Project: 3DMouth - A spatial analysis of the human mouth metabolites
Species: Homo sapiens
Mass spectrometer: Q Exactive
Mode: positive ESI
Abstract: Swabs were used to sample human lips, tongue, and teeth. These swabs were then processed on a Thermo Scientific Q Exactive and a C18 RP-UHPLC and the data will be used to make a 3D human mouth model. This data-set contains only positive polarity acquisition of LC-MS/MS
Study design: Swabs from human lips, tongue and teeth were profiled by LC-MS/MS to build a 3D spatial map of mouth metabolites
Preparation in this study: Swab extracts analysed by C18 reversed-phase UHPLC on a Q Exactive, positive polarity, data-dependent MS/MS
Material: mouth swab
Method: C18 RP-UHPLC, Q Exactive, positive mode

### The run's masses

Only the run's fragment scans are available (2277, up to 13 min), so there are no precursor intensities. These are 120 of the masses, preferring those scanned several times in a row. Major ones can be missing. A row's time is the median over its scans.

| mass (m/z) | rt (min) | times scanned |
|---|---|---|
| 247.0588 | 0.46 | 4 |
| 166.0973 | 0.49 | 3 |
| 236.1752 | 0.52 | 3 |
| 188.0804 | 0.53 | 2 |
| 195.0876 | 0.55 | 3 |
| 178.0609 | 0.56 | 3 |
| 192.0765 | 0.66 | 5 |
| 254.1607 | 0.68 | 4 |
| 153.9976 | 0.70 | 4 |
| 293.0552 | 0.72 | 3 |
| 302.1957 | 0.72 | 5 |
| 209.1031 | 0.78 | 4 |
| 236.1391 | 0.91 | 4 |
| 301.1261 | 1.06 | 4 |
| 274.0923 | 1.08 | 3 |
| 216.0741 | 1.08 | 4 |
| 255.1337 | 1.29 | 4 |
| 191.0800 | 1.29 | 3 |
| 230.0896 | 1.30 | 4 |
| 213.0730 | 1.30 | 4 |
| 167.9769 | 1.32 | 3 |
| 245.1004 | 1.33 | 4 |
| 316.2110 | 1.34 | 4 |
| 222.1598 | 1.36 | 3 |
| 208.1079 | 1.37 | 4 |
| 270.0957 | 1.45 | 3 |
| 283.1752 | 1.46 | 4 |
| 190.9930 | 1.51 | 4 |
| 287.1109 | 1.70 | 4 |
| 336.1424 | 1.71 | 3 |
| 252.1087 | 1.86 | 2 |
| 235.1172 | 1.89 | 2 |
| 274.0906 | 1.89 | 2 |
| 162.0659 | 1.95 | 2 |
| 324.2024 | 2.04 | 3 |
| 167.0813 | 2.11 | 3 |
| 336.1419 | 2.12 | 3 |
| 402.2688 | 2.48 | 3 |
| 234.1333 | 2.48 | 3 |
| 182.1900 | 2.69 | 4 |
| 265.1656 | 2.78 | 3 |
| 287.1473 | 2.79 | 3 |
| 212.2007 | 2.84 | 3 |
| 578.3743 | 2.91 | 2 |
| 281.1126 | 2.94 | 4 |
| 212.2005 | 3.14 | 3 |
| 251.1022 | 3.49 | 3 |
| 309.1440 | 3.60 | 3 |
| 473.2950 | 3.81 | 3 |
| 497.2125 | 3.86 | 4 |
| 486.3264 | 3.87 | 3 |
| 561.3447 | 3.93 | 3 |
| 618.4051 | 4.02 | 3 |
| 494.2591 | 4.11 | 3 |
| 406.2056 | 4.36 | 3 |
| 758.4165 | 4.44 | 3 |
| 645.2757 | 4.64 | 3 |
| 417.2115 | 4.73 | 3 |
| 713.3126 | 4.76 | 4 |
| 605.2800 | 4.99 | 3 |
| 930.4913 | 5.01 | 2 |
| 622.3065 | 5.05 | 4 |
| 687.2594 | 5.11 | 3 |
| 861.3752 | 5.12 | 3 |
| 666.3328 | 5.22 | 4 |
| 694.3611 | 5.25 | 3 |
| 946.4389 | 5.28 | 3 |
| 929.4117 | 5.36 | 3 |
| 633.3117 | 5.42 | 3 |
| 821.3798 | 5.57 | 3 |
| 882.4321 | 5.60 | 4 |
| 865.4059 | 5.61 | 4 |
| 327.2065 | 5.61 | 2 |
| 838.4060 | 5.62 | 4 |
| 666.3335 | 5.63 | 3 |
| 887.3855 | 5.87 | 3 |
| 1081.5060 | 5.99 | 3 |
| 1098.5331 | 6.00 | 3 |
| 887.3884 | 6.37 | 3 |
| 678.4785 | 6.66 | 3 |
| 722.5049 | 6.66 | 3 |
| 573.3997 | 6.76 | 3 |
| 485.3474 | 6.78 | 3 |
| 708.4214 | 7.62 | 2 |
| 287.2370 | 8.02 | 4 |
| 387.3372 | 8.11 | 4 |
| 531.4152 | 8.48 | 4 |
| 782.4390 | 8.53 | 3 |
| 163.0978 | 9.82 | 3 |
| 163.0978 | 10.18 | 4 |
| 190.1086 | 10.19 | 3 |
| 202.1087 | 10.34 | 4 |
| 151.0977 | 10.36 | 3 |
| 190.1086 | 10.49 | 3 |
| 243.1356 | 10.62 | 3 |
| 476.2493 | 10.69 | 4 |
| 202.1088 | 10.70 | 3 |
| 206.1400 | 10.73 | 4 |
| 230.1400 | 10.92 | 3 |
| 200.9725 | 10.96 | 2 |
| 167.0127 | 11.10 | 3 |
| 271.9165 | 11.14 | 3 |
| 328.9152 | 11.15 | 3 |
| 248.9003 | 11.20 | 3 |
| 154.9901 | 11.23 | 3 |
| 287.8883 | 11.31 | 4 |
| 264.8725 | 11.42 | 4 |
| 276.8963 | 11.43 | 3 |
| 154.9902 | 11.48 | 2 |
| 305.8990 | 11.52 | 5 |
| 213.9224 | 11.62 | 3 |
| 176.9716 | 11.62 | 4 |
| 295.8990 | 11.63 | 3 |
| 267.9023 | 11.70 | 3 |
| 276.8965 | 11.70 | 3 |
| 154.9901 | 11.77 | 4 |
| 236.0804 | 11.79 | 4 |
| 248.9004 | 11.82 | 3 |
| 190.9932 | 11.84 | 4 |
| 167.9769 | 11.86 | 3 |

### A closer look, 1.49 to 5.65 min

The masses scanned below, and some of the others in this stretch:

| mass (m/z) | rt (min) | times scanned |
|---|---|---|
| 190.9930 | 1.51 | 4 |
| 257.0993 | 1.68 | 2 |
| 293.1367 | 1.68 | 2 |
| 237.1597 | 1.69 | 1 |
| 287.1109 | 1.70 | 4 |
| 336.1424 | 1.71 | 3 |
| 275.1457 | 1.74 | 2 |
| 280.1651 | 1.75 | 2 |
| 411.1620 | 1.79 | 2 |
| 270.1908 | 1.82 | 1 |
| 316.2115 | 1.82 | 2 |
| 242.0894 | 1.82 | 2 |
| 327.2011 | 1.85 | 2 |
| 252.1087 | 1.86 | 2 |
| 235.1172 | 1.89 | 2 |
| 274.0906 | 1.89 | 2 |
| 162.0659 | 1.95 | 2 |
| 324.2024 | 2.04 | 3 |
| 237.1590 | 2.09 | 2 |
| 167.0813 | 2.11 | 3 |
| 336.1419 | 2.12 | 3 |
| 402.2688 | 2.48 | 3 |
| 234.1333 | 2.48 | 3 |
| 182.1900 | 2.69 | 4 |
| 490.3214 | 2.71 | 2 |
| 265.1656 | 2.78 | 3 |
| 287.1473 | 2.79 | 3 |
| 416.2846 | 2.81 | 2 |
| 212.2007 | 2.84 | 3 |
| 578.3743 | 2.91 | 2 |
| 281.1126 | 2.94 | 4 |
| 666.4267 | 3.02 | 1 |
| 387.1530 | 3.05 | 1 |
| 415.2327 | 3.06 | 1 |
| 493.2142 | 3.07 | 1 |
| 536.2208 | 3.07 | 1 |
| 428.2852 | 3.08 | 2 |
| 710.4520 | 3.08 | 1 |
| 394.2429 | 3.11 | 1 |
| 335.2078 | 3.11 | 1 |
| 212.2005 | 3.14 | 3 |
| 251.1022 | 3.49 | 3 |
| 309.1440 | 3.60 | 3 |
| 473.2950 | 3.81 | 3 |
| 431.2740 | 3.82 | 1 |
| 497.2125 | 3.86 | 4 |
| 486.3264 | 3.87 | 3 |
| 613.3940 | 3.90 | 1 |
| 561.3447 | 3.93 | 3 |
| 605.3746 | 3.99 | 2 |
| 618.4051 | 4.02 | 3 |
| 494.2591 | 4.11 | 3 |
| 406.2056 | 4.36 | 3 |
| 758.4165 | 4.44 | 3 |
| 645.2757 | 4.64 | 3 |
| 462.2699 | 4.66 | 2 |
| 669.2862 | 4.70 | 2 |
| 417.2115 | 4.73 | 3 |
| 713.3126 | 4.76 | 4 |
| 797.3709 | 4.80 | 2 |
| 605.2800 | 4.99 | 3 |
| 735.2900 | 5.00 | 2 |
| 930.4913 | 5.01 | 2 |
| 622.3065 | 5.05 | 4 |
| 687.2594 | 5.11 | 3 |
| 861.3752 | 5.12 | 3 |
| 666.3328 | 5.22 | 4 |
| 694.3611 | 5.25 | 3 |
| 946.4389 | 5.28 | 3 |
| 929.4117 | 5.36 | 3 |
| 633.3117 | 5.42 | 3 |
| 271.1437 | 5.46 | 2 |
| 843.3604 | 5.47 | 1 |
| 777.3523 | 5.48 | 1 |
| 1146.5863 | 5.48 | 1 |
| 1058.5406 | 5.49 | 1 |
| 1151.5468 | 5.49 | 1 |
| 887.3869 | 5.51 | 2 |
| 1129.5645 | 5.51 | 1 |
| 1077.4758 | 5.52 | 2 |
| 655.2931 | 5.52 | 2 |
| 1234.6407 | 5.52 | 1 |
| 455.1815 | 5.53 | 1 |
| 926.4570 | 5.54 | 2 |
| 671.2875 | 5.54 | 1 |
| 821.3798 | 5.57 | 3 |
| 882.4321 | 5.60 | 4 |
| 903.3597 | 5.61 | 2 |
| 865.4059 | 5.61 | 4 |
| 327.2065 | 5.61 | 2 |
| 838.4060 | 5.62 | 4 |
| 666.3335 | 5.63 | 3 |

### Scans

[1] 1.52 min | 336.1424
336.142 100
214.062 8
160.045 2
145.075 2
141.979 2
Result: Best ion formula, uncertain: C16H19N5NaO2+. This scan alone may not settle the call.

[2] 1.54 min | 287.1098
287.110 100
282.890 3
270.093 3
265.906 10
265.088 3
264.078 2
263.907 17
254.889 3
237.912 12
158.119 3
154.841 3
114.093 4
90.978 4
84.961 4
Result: Best ion formula, uncertain: C12H16N4NaO3+. This ion alone may not settle the call.

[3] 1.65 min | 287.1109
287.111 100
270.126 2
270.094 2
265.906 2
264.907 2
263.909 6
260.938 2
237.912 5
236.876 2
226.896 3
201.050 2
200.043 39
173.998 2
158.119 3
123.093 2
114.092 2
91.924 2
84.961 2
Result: C12H16N4NaO3+; most likely C12H16N4O3 as [M+Na]+. No structure assigned. This ion alone may not settle the call.

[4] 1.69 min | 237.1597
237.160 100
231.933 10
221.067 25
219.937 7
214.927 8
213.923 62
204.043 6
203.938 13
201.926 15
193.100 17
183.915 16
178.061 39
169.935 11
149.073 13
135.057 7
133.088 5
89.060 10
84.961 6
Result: Best ion formula, uncertain: C13H21N2O2+. The call may need more than this one scan. Much of the strong signal is not assigned to this ion.

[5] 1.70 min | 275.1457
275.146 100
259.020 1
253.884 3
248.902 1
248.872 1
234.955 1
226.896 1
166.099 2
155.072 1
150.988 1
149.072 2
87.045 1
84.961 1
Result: Composition C11H24NaO6+; not identified further. This ion alone may not settle the call.

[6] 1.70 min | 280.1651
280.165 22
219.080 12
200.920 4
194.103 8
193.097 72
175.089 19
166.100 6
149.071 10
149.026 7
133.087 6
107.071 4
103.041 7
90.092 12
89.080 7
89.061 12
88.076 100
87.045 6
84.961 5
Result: Best ion formula, uncertain: C14H22N3O3+.

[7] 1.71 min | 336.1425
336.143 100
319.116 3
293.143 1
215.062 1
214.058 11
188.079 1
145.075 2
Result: C16H19N5NaO2+; most likely C16H19N5O2 as [M+Na]+. No structure assigned.

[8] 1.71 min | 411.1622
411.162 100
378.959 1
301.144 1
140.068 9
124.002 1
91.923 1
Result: Composition C18H28NaO9+; not identified further. This ion alone may not settle the call.

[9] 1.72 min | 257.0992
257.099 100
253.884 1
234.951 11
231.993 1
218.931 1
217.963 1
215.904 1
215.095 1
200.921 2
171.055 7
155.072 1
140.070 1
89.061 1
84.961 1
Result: Best ion formula, uncertain: C10H18NaO6+. This ion alone may not settle the call.

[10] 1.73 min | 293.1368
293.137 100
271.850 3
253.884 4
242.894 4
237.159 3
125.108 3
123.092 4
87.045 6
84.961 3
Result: Best ion formula, uncertain: C15H18N4NaO+. This ion alone may not settle the call.

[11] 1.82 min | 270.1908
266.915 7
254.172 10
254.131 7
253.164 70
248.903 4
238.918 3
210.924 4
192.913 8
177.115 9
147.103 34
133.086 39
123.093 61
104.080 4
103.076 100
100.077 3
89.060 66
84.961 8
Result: [M+NH4]+ of C11H24O6, probably 2,5,8,11,14-Pentaoxahexadecan-16-ol, COCCOCCOCCOCCOCCO. Class: Organooxygen compounds.
Chance of each structure for C11H24O6 [M+NH4]+: 2,5,8,11,14-Pentaoxahexadecan-16-ol, COCCOCCOCCOCCOCCO (90%) | something else (10%)

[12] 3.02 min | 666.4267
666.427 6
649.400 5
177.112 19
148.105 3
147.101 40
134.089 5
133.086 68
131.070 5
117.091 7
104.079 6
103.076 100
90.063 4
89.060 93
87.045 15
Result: [M+NH4]+ of C29H60O15, probably COCCOCCOCCOCCOCCOCCOCCOCCOCCOCCOCCOCCOCCOCCO. Class: Organooxygen compounds.
Chance of each structure for C29H60O15 [M+NH4]+: COCCOCCOCCOCCOCCOCCOCCOCCOCCOCCOCCOCCOCCOCCO (72%) | something else (28%)

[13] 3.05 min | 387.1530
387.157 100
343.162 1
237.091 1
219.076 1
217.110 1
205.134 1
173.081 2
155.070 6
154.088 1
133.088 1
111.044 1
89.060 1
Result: C18H24N2NaO6+; most likely C18H24N2O6 as [M+Na]+. No structure assigned. This ion alone may not settle the call.

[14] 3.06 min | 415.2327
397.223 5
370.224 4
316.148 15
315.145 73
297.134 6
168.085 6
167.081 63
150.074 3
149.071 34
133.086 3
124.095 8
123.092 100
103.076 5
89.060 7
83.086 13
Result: Best ion formula, uncertain: C22H31N4O4+.

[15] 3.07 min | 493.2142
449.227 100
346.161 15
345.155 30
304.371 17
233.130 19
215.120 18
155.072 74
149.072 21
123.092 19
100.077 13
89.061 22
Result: C22H34N2NaO9+; most likely C22H34N2O9 as [M+Na]+. No structure assigned. This ion alone may not settle the call.

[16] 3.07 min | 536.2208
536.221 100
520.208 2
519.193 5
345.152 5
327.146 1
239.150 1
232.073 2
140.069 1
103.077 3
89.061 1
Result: C23H35N3NaO10+; most likely C23H35N3O10 as [M+Na]+. No structure assigned. This ion alone may not settle the call.

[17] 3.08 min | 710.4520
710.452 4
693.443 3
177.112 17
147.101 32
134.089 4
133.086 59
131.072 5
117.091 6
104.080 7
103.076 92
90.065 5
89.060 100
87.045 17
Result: Tentatively COCCOCCOCCOCCOCCOCCOCCOCCOCCOCCOCCOCCOCCOCCOCCO (C31H64O16, [M+NH4]+). Class: Organooxygen compounds.
Chance of each structure for C31H64O16 [M+NH4]+: COCCOCCOCCOCCOCCOCCOCCOCCOCCOCCOCCOCCOCCOCCOCCO (62%) | something else (38%)

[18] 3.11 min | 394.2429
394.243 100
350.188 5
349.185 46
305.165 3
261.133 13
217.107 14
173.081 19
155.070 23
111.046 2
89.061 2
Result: Best ion formula, uncertain: C18H36NO8+. This scan alone may not settle the call.

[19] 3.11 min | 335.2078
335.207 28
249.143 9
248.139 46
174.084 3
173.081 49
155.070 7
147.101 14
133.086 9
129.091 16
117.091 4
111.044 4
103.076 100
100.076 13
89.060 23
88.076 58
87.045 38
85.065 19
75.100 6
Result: C17H27N4O3+; most likely C17H26N4O3 as [M+H]+. No structure assigned. This scan alone may not settle the call.

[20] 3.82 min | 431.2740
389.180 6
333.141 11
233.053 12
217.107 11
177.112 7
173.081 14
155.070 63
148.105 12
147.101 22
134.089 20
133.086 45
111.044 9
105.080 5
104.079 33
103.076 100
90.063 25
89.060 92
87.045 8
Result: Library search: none. Formula candidates: C21H39N2O7+ 0.08. Low-mass fragments fit 89.060 C4H9O2+, 87.045 C4H7O2+.

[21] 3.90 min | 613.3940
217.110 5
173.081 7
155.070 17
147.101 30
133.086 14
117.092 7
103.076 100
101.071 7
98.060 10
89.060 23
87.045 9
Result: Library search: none. Formula: undetermined. Low-mass fragments fit 101.071 C4H9N2O+, 89.060 C4H9O2+, 87.045 C4H7O2+.

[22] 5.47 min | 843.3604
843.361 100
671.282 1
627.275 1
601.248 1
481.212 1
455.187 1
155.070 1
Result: C38H60NaO19+; most likely C38H60O19 as [M+Na]+. No structure assigned. This ion alone may not settle the call.

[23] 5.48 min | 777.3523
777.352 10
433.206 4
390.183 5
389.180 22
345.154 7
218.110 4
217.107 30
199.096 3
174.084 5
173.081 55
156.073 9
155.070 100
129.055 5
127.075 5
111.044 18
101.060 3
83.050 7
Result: C36H57O18+; most likely C18H28O9 as [2M+H]+. No structure assigned. This ion alone may not settle the call.

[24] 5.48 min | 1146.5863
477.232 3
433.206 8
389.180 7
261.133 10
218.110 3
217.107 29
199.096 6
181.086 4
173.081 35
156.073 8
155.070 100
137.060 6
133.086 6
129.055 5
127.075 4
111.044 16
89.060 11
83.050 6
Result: C52H92NO26+; most likely C26H44O13 as [2M+NH4]+. No structure assigned. This ion alone may not settle the call.

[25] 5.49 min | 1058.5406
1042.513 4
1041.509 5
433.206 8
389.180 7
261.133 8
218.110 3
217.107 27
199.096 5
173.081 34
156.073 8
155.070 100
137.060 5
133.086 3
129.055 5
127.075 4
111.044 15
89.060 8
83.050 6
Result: Best ion formula, uncertain: C48H84NO24+.

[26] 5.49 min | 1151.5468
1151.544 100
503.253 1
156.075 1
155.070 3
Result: Elutes with scan 24, and the two masses fit one molecule, C26H44O13, as [2M+NH4]+ there and [2M+Na]+ here. That would make the ion C52H88NaO26+.

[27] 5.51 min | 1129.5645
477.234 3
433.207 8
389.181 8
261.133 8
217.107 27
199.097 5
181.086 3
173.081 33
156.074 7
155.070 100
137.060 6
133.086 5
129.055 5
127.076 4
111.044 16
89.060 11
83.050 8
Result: Appears at about the same time as scan 24, and the two masses fit one molecule, C26H44O13, as [2M+NH4]+ there and [2M+H]+ here. The ion is then C52H89O26+.

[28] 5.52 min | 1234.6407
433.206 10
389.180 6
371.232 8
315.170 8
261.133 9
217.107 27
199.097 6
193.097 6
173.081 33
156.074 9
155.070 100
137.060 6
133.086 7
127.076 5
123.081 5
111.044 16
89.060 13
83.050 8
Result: Best ion formula, uncertain: C56H100NO28+. This ion alone may not settle the call.

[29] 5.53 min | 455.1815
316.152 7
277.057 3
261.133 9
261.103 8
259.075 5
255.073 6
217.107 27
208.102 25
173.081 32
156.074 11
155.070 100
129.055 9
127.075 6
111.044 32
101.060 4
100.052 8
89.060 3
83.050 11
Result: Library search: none. Formula candidates: C24H27N2O7+ 0.17.

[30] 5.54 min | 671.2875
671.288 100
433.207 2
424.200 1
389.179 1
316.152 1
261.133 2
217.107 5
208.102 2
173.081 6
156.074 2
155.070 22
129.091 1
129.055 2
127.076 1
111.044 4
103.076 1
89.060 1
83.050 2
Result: C30H48NaO15+; most likely C30H48O15 as [M+Na]+. No structure assigned. Class: Carboxylic acids and derivatives. This ion alone may not settle the call.

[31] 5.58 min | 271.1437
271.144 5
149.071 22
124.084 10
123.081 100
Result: C16H19N2O2+; most likely C16H18N2O2 as [M+H]+. No structure assigned.

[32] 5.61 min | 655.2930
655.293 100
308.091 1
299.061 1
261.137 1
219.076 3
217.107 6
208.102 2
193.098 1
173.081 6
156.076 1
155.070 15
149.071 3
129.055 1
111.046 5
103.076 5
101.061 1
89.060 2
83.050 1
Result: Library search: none. Formula: undetermined. Low-mass fragments fit 111.046 C6H7O2+, 101.061 C5H9O2+, 89.060 C4H9O2+.

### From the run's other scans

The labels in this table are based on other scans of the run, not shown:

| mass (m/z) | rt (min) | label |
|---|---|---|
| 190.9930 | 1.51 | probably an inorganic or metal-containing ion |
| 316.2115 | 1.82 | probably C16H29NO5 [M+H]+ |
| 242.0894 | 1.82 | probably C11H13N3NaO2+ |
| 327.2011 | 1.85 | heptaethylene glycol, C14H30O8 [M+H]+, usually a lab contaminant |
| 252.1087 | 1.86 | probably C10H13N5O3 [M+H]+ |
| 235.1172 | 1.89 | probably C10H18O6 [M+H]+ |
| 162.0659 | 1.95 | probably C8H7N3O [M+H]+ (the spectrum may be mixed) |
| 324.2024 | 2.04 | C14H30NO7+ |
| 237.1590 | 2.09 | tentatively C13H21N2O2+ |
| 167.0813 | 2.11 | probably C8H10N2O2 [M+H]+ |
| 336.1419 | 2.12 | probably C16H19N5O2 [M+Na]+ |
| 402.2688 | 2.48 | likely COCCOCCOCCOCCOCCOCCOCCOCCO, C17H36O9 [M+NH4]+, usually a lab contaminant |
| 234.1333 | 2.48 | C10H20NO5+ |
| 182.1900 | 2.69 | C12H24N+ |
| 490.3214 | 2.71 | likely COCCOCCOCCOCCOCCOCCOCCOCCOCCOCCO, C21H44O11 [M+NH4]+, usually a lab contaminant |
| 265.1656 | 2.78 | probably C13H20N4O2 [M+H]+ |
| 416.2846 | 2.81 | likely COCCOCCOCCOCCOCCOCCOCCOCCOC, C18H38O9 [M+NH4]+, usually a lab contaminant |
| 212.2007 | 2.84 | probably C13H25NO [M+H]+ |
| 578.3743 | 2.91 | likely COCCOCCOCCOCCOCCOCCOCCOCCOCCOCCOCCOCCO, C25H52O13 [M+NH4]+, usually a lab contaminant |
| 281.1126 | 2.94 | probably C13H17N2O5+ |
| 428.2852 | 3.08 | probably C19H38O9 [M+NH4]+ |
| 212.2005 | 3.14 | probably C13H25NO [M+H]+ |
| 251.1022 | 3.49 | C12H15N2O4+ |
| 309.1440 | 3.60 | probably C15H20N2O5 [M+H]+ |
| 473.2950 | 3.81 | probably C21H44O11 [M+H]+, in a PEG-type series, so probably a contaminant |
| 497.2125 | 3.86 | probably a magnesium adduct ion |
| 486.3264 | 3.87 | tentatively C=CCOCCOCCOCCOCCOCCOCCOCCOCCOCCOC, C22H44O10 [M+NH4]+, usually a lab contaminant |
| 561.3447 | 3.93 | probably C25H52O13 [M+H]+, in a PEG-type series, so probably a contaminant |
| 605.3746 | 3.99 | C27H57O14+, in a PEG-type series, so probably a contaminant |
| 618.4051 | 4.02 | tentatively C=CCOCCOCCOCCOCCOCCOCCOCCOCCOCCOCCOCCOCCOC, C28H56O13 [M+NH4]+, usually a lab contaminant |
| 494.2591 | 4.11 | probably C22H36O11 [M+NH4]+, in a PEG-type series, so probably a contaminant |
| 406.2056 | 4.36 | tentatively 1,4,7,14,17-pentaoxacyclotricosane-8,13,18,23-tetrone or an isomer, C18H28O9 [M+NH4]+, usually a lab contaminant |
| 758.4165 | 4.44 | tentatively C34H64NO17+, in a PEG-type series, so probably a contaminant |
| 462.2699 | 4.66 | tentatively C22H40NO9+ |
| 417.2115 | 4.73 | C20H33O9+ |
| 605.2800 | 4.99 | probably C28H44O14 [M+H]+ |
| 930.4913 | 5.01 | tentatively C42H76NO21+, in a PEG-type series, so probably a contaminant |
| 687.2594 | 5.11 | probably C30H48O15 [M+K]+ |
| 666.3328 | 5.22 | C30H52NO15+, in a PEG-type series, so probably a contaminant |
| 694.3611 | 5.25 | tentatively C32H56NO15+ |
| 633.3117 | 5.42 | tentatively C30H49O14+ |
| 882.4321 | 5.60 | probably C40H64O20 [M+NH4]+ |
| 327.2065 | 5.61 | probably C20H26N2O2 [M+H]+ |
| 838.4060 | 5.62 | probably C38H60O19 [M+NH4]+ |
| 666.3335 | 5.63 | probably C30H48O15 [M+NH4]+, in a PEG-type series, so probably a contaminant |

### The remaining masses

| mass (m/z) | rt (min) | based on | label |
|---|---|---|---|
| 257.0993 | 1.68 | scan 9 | tentatively C10H18NaO6+ |
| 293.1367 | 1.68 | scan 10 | tentatively C15H18N4NaO+ |
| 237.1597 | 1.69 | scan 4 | tentatively C13H21N2O2+ (the spectrum may be mixed) |
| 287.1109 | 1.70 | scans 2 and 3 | probably C12H16N4O3 [M+Na]+ |
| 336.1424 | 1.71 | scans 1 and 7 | probably C16H19N5O2 [M+Na]+ |
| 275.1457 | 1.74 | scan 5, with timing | probably [M+Na]+ of the molecule that gives 270.1908 (likely 2,5,8,11,14-Pentaoxahexadecan-16-ol), usually a lab contaminant |
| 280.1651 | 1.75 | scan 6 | tentatively C14H22N3O3+ |
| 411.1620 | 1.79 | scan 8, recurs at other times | probably C18H28NaO9+ (perhaps background, or a peak's tail) |
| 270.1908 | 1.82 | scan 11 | likely 2,5,8,11,14-Pentaoxahexadecan-16-ol, C11H24O6 [M+NH4]+, usually a lab contaminant |
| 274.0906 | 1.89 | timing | probably [M+Na]+ of the molecule that gives 252.1087 (C10H13N5O3) |
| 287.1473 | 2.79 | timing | probably [M+Na]+ of the molecule that gives 265.1656 (C13H20N4O2) |
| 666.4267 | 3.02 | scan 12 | likely COCCOCCOCCOCCOCCOCCOCCOCCOCCOCCOCCOCCOCCOCCO, C29H60O15 [M+NH4]+, usually a lab contaminant |
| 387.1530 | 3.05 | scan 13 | probably C18H24N2O6 [M+Na]+ |
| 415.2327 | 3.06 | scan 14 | tentatively C22H31N4O4+ |
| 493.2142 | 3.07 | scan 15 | probably C22H34N2O9 [M+Na]+ |
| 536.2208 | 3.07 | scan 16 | probably C23H35N3O10 [M+Na]+ |
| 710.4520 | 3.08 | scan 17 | tentatively COCCOCCOCCOCCOCCOCCOCCOCCOCCOCCOCCOCCOCCOCCOCCO, C31H64O16 [M+NH4]+, usually a lab contaminant |
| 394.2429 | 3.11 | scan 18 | tentatively C18H36NO8+, in a PEG-type series, so probably a contaminant |
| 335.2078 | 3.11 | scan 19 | probably C17H26N4O3 [M+H]+ |
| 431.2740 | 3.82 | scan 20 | unassigned |
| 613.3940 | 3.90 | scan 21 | unassigned |
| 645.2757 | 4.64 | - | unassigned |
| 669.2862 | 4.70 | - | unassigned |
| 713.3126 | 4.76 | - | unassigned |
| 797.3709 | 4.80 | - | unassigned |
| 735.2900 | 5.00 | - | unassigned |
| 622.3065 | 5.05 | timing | probably [M+NH4]+ of the molecule that gives 605.2800 (C28H44O14) |
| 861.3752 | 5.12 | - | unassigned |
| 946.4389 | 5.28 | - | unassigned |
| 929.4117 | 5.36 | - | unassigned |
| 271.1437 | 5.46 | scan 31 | probably C16H18N2O2 [M+H]+ |
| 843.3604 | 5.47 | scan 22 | probably C38H60O19 [M+Na]+ |
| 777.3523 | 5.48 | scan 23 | probably C18H28O9 [2M+H]+ |
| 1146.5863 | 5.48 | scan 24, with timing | probably [2M+NH4]+ of the molecule that gives 1129.5645 (C26H44O13) |
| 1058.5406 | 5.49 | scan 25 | tentatively C48H84NO24+, in a PEG-type series, so probably a contaminant |
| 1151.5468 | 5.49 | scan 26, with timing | probably [2M+Na]+ of the molecule that gives 1129.5645 (C26H44O13) |
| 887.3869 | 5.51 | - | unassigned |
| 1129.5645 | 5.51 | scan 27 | probably C26H44O13 [2M+H]+ |
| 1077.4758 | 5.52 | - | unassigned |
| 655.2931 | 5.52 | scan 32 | unassigned |
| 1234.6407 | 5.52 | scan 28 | tentatively C56H100NO28+, in a PEG-type series, so probably a contaminant |
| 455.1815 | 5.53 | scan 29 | unassigned |
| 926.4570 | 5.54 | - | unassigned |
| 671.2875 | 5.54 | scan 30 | probably C30H48O15 [M+Na]+ |
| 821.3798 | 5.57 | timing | probably [M+H]+ of the molecule that gives 838.4060 (C38H60O19) |
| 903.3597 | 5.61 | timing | probably [M+K]+ of the molecule that gives 882.4321 (C40H64O20) |
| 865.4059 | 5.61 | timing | probably [M+H]+ of the molecule that gives 882.4321 (C40H64O20) |

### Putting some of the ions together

- At 1.82 min, 2 masses probably come from one molecule, likely 2,5,8,11,14-Pentaoxahexadecan-16-ol (C11H24O6), usually a lab contaminant: 270.1908 [M+NH4]+ and 275.1457 [M+Na]+.
- At 1.86 min, 2 masses probably come from one molecule, C10H13N5O3: 252.1087 [M+H]+ and 274.0906 [M+Na]+.
- At 2.78 min, 2 masses probably come from one molecule, C13H20N4O2: 265.1656 [M+H]+ and 287.1473 [M+Na]+.
- At 4.99 min, 2 masses probably come from one molecule, C28H44O14: 605.2800 [M+H]+ and 622.3065 [M+NH4]+.
- At 5.51 min, 3 masses probably come from one molecule, C26H44O13: 1129.5645 [2M+H]+, 1151.5468 [2M+Na]+ and 1146.5863 [2M+NH4]+.
- At 5.60 min, 3 masses probably come from one molecule, C40H64O20: 882.4321 [M+NH4]+, 865.4059 [M+H]+ and 903.3597 [M+K]+.
- At 5.62 min, 2 masses probably come from one molecule, C38H60O19: 838.4060 [M+NH4]+ and 821.3798 [M+H]+.